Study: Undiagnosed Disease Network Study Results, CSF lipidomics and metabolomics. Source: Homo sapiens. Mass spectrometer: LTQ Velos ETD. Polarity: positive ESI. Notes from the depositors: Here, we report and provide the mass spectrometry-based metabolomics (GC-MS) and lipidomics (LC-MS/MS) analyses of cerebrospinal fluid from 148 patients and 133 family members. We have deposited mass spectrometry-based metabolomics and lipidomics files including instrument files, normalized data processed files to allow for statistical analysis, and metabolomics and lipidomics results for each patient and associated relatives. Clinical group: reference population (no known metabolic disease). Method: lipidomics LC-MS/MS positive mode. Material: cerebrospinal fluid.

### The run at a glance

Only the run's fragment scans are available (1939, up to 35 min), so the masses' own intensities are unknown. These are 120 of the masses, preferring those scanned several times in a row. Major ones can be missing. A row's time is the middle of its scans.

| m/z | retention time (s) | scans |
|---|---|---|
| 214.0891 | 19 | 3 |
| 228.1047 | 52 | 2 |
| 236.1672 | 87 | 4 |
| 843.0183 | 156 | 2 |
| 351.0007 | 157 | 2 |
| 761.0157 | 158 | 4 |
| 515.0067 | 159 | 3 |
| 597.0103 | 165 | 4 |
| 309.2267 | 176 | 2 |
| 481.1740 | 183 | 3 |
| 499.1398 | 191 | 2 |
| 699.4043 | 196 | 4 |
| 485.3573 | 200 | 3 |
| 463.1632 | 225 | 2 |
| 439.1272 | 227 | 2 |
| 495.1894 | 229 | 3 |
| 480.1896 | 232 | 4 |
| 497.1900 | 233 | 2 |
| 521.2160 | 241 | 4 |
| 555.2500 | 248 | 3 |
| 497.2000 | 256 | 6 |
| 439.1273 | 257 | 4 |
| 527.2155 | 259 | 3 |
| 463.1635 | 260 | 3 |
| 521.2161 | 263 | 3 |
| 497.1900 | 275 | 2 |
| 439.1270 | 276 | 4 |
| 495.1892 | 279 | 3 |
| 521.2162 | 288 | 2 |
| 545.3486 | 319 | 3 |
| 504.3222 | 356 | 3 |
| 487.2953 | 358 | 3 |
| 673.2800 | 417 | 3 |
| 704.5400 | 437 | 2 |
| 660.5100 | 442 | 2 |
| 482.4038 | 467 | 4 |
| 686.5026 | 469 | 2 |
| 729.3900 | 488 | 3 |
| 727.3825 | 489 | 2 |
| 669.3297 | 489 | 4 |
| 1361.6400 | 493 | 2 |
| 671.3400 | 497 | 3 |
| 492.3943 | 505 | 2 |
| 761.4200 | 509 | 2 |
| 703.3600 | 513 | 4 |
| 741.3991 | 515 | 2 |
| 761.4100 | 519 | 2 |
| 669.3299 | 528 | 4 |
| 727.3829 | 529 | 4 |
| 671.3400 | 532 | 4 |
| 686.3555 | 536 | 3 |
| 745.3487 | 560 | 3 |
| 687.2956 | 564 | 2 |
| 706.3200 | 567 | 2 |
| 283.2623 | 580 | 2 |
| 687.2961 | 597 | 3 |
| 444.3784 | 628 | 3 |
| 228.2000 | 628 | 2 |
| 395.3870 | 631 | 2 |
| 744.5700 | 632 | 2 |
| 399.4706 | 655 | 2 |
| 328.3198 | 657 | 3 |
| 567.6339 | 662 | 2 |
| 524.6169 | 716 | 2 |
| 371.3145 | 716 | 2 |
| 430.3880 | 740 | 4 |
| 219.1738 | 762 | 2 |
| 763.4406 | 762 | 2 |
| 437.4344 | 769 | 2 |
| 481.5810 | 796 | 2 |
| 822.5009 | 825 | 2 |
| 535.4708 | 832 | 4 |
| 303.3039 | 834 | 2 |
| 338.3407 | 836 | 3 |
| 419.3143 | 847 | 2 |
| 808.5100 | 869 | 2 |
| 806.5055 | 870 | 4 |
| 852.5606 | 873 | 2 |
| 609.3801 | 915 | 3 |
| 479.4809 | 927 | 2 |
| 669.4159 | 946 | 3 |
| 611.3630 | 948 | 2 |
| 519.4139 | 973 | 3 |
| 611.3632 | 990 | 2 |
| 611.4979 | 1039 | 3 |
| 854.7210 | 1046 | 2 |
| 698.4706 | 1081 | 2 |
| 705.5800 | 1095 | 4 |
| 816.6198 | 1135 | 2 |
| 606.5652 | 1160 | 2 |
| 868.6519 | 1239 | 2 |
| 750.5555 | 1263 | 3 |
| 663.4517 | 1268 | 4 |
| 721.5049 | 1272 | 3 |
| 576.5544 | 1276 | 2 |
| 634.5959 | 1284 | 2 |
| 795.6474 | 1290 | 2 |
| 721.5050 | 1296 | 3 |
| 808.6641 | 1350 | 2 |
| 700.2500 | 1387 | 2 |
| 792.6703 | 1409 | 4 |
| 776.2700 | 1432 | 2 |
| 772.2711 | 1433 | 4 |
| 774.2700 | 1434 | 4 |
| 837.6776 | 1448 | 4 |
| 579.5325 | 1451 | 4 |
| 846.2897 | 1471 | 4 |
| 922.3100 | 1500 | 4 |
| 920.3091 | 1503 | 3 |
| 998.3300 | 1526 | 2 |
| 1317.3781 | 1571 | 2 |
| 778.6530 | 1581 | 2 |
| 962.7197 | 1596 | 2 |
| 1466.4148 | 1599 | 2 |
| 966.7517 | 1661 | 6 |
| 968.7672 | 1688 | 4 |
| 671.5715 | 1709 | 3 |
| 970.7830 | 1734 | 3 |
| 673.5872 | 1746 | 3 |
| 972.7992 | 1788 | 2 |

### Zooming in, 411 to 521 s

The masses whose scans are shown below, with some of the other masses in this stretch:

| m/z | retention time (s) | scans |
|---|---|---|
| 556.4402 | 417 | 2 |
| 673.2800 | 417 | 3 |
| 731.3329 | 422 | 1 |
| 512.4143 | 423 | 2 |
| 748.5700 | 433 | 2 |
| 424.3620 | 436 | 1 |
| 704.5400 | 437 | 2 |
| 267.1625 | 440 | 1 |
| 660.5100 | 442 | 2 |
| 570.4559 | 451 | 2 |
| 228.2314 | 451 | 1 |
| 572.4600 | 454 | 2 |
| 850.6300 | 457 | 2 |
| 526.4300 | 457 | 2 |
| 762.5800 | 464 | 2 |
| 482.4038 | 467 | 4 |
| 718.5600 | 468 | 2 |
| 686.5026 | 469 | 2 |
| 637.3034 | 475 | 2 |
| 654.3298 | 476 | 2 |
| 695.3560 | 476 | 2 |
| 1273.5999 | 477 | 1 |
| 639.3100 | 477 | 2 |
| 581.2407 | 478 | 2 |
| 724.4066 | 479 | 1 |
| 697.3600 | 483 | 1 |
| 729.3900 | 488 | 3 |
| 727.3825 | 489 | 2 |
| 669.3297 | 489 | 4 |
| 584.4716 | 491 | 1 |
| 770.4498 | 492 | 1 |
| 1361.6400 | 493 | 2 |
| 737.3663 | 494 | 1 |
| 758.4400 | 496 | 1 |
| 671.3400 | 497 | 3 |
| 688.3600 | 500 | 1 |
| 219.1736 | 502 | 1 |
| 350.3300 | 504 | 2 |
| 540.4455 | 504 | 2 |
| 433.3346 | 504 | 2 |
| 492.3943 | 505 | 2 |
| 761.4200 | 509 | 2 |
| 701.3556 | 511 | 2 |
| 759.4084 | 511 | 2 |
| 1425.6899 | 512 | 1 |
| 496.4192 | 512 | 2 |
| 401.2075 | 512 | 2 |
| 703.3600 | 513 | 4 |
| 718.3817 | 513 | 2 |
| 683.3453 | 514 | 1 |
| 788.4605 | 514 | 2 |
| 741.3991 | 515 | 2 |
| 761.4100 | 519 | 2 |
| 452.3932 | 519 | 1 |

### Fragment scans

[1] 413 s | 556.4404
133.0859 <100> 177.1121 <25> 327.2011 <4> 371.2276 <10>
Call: [M+NH4]+ of C28H58O9; a weak lead is Octaethylene glycol monododecyl ether, CCCCCCCCCCCCOCCOCCOCCOCCOCCOCCOCCOCCO or something close to it. Likely class: Organooxygen compounds.
Peak assignments:
- 133.0859 C6H13O3+
- 177.1121 C8H17O4+
- 327.2011 C14H31O8+
- 371.2276 C16H35O9+ loss of C12H27N

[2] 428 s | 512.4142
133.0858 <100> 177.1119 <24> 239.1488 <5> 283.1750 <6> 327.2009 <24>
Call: C26H58NO8+; most likely C26H54O8 as [M+NH4]+. No structure assigned. Likely class: Organooxygen compounds.
Candidates for C26H54O8 [M+NH4]+, with the chance of each:
- Dodecylheptaglycol, CCCCCCCCCCCCOCCOCCOCCOCCOCCOCCOCCO, p=0.38
- CCCCCCCCCCC(C)OCCOCCOCCOCCOCCOCCOCCO (in silico), p=0.04
- CCCCCCCC(CCCC)OCCOCCOCCOCCOCCOCCOCCO, p=0.04
- none of these, p=0.54
Peak assignments:
- 133.0858 C6H13O3+
- 177.1119 C8H17O4+
- 239.1488 C10H23O6+
- 283.1750 C12H27O7+
- 327.2009 C14H31O8+ loss of C12H27N

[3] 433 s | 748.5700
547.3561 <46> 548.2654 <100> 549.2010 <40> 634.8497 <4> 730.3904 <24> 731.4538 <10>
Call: Ion formula probably C37H80NO13+. The selected precursor is its M+2 isotope peak.

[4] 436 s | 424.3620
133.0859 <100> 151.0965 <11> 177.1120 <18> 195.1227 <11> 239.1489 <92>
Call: Likely Laureth-5, CCCCCCCCCCCCOCCOCCOCCOCCOCCO or a close isomer (C22H46O6, [M+NH4]+).
Candidates for C22H46O6 [M+NH4]+, with the chance of each:
- Laureth-5, CCCCCCCCCCCCOCCOCCOCCOCCOCCO, p=0.44
- CCCCCCCCCCC(C)OCCOCCOCCOCCOCCO, p=0.17
- CCCCCCCCCC(CC)OCCOCCOCCOCCOCCO, p=0.04
- CCCCCCCC(CCCC)OCCOCCOCCOCCOCCO, p=0.03
- none of these, p=0.32
Peak assignments:
- 151.0965 C6H15O4+
- 195.1227 C8H19O5+
- 239.1489 C10H23O6+ loss of C12H27N

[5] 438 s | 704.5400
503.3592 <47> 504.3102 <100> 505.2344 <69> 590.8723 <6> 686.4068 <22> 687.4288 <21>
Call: Ion formula probably C35H76NO12+. The selected precursor is its M+2 isotope peak.

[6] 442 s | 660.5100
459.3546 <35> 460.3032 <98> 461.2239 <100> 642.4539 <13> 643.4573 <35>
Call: Ion formula probably C33H72NO11+. The selected precursor is its M+2 isotope peak.

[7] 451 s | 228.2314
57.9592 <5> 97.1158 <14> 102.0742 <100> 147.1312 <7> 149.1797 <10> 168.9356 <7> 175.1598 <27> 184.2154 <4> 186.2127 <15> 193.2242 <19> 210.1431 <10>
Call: Ion formula probably C14H30NO+. A better scan would help confirm this. Some main peaks are unassigned, so the spectrum may be mixed.

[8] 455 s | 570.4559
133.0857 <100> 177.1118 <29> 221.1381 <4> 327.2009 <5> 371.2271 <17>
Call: C29H64NO9+; most likely C29H60O9 as [M+NH4]+. No structure assigned. Likely class: Organooxygen compounds.
Candidates for C29H60O9 [M+NH4]+, with the chance of each:
- CCCCCCCCCCCC(C)OCCOCCOCCOCCOCCOCCOCCOCCO, p=0.27
- CCCCCCCCCCCCCOCCOCCOCCOCCOCCOCCOCCOCCO, p=0.18
- none of these, p=0.55
Peak assignments:
- 133.0857 C6H13O3+
- 177.1118 C8H17O4+
- 221.1381 C10H21O5+
- 327.2009 C14H31O8+
- 371.2271 C16H35O9+ loss of C13H29N

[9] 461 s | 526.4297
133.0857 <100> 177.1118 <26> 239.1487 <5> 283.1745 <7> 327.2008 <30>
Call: C27H60NO8+; most likely C27H56O8 as [M+NH4]+. No structure assigned. Likely class: Organooxygen compounds.
Candidates for C27H56O8 [M+NH4]+, with the chance of each:
- CCCCCCCCCCCCCOCCOCCOCCOCCOCCOCCOCCO, p=0.17
- CCCCCCCCCCCC(C)OCCOCCOCCOCCOCCOCCOCCO (in silico), p=0.09
- none of these, p=0.74
Peak assignments:
- 239.1487 C10H23O6+
- 283.1745 C12H27O7+
- 327.2008 C14H31O8+ loss of C13H29N

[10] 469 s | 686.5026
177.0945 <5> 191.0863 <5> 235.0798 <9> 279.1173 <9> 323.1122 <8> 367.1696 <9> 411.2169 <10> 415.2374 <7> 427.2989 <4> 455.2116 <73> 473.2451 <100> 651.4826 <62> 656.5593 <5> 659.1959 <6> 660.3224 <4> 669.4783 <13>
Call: The ion is C34H72NO12+. A better scan would help confirm this. Some main peaks are unassigned, so the spectrum may be mixed.

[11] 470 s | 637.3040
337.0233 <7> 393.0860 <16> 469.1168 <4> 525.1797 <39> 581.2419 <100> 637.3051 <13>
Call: Ion formula probably C33H51O8P2+. Another ion of the same compound would help confirm this.
Peak assignments:
- 393.0860 C15H23O8P2+
- 469.1168 C21H27O8P2+ loss of C12H24
- 525.1797 C25H35O8P2+ loss of C8H16
- 581.2419 C29H43O8P2+ loss of C4H8
- 637.3051 C33H51O8P2+ (precursor)

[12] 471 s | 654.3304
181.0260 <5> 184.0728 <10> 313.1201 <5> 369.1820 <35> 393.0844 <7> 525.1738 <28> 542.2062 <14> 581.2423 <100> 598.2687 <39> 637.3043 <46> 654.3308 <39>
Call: Ion formula probably C33H54NO8P2+. A better scan would help confirm this.
Peak assignments:
- 181.0260 C5H10O5P+
- 184.0728 C5H15NO4P+
- 369.1820 C19H30O5P+
- 393.0844 C15H23O8P2+
- 542.2062 C25H38NO8P2+ loss of C8H16
- 581.2423 C29H43O8P2+ loss of C4H11N
- 598.2687 C29H46NO8P2+ loss of C4H8
- 637.3043 C33H51O8P2+ loss of NH3
- 654.3308 C33H54NO8P2+ (precursor)

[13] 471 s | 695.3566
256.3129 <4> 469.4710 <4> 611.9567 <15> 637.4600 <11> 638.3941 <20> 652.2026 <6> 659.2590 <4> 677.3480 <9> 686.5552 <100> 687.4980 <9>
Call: Ion formula probably C35H57N2O8P2+. Another ion of the same compound would help confirm this. Some main peaks are unassigned, so the spectrum may be mixed.

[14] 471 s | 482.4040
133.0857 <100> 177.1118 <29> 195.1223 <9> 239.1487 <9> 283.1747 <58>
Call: C25H56NO7+; most likely C25H52O7 as [M+NH4]+. No structure assigned. Likely class: Organooxygen compounds.
Candidates for C25H52O7 [M+NH4]+, with the chance of each:
- CCCCCCCCCCCCCOCCOCCOCCOCCOCCOCCO, p=0.24
- CCCCCCCCCCCC(C)OCCOCCOCCOCCOCCOCCO (in silico), p=0.08
- none of these, p=0.68
Peak assignments:
- 195.1223 C8H19O5+
- 239.1487 C10H23O6+
- 283.1747 C12H27O7+ loss of C13H29N

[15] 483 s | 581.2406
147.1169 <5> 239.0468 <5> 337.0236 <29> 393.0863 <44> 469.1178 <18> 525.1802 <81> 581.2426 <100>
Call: Losses from the precursor: C4H8 to 525.1802. Formula candidates: C23H42NaO15+, score 0.10. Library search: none.

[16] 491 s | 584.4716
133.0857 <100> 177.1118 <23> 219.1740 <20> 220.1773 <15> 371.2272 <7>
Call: C30H66NO9+; most likely C30H62O9 as [M+NH4]+. No structure assigned. Likely class: Organooxygen compounds.
Candidates for C30H62O9 [M+NH4]+, with the chance of each:
- CCCCCCCCCCCCCCOCCOCCOCCOCCOCCOCCOCCOCCO, p=0.50
- none of these, p=0.50
Peak assignments:
- 133.0857 C6H13O3+
- 177.1118 C8H17O4+
- 219.1740 C15H23O+
- 371.2272 C16H35O9+

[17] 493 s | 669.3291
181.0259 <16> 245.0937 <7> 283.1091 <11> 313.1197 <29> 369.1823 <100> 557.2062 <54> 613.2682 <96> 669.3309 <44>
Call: Losses from the precursor: C4H8 to 613.2682. Formula candidates: C41H46N2NaO5+, score 0.18. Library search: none.

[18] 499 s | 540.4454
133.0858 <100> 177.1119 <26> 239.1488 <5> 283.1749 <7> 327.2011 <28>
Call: [M+NH4]+ of C28H58O8; a weak lead is CCCCCCCCCCCCCCOCCOCCOCCOCCOCCOCCOCCO or something close to it. Likely class: Organooxygen compounds.
Peak assignments:
- 239.1488 C10H23O6+
- 283.1749 C12H27O7+
- 327.2011 C14H31O8+

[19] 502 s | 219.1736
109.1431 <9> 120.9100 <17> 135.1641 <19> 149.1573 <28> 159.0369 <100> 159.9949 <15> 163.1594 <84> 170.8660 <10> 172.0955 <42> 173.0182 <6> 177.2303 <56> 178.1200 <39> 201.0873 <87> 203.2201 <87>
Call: Ion formula probably C15H23O+. A better scan would help confirm this. Some main peaks are unassigned, so the spectrum may be mixed.

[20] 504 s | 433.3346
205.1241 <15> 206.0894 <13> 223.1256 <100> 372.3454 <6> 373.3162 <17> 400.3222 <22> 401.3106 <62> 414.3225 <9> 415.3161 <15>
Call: Losses from the precursor: CH4O to 401.3106, C2H4O2 to 373.3162. No formula scored well. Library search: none.

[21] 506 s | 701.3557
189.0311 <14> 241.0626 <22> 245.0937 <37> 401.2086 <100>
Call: Ion formula probably C35H59O10P2+.
Peak assignments:
- 189.0311 C7H10O4P+
- 241.0626 C11H14O4P+
- 245.0937 C11H18O4P+
- 401.2086 C20H34O6P+

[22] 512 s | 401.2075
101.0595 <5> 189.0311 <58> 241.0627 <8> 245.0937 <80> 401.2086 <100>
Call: Formula candidates: C22H29N2O5+, score 0.49; C20H34O6P+, score 0.20. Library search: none.

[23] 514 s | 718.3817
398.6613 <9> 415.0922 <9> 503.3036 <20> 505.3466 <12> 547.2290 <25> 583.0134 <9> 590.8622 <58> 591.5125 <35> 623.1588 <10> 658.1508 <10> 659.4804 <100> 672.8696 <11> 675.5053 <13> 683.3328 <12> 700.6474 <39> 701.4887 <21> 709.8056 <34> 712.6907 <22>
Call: Ion formula probably C35H62NO10P2+. Another ion of the same compound would help confirm this. Some main peaks are unassigned, so the spectrum may be mixed.

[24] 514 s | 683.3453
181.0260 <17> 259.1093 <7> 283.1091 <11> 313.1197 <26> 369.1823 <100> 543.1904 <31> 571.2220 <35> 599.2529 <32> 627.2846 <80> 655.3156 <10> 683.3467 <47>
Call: Ion formula probably C35H57O9P2+. Another ion of the same compound would help confirm this.
Peak assignments:
- 181.0260 C5H10O5P+
- 259.1093 C12H20O4P+
- 283.1091 C14H20O4P+
- 543.1904 C25H37O9P2+ loss of C10H20
- 571.2220 C27H41O9P2+ loss of C8H16
- 599.2529 C29H45O9P2+ loss of C6H12
- 627.2846 C31H49O9P2+ loss of C4H8
- 655.3156 C33H53O9P2+ loss of C2H4
- 683.3467 C35H57O9P2+ (precursor)

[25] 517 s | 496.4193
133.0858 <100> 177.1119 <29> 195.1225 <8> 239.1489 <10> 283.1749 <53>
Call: C26H58NO7+; most likely C26H54O7 as [M+NH4]+. No structure assigned. Likely class: Organooxygen compounds.
Candidates for C26H54O7 [M+NH4]+, with the chance of each:
- 3,6,9,12,15,18-Hexaoxadotriacontan-1-ol, CCCCCCCCCCCCCCOCCOCCOCCOCCOCCOCCO, p=0.43
- CCCCCCCCCCCCC(C)OCCOCCOCCOCCOCCOCCO (in silico), p=0.07
- none of these, p=0.50
Peak assignments:
- 195.1225 C8H19O5+
- 239.1489 C10H23O6+
- 283.1749 C12H27O7+

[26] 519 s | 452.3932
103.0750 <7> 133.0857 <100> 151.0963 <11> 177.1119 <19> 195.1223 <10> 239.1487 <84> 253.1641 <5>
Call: [M+NH4]+ of C24H50O6; a weak lead is CCCCCCCCCCCCCCOCCOCCOCCOCCOCCO or something close to it. Likely class: Organooxygen compounds.
Peak assignments:
- 103.0750 C5H11O2+
- 151.0963 C6H15O4+
- 195.1223 C8H19O5+
- 239.1487 C10H23O6+
- 253.1641 C11H25O6+ loss of C13H29N

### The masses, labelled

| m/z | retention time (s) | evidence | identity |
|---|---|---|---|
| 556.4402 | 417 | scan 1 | tentatively Octaethylene glycol monododecyl ether or an isomer, C28H58O9 [M+NH4]+, usually a lab contaminant |
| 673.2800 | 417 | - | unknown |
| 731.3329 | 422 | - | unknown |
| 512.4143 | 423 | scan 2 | probably C26H54O8 [M+NH4]+ |
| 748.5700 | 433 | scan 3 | perhaps an isotope peak of C37H80NO13+ |
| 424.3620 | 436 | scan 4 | likely Laureth-5 or an isomer, C22H46O6 [M+NH4]+, usually a lab contaminant |
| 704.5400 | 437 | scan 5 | perhaps an isotope peak of C35H76NO12+ |
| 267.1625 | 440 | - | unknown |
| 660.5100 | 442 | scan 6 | perhaps an isotope peak of C33H72NO11+ |
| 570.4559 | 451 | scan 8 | probably C29H60O9 [M+NH4]+ |
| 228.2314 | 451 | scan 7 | tentatively C14H30NO+ (the spectrum may be mixed) |
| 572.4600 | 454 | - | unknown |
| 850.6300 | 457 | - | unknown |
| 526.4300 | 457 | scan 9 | probably C27H56O8 [M+NH4]+ |
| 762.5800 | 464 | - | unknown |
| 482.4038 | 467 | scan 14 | probably C25H52O7 [M+NH4]+ |
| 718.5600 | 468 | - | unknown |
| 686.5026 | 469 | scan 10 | probably C34H72NO12+ (the spectrum may be mixed) |
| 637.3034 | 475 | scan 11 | tentatively C33H51O8P2+ |
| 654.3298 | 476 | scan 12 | tentatively C33H54NO8P2+ |
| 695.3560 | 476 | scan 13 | tentatively C35H57N2O8P2+ (the spectrum may be mixed) |
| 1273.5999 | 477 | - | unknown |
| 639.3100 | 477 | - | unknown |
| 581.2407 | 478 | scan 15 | unknown |
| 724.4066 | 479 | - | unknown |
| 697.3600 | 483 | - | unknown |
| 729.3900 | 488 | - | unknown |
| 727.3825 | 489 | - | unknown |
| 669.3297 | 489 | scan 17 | unknown |
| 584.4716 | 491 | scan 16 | probably C30H62O9 [M+NH4]+, in a PEG-type series, so probably a contaminant |
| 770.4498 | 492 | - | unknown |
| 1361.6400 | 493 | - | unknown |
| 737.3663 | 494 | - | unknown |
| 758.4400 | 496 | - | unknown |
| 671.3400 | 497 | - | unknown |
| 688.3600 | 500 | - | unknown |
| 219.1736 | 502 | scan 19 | tentatively C15H23O+ (the spectrum may be mixed) |
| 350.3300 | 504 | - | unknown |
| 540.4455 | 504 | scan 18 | tentatively CCCCCCCCCCCCCCOCCOCCOCCOCCOCCOCCOCCO or an isomer, C28H58O8 [M+NH4]+, usually a lab contaminant |
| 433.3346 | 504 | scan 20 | unknown |
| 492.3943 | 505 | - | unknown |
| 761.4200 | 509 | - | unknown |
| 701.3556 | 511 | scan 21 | tentatively C35H59O10P2+ |
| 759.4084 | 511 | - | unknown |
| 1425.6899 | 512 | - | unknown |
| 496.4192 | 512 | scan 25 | probably C26H54O7 [M+NH4]+, in a PEG-type series, so probably a contaminant |
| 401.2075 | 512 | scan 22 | unknown |
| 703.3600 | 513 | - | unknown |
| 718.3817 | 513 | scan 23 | tentatively C35H62NO10P2+ (the spectrum may be mixed) |
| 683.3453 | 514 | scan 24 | tentatively C35H57O9P2+ |
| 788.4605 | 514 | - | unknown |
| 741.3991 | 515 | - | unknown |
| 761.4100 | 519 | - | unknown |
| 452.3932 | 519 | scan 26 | tentatively CCCCCCCCCCCCCCOCCOCCOCCOCCOCCO or an isomer, C24H50O6 [M+NH4]+, usually a lab contaminant |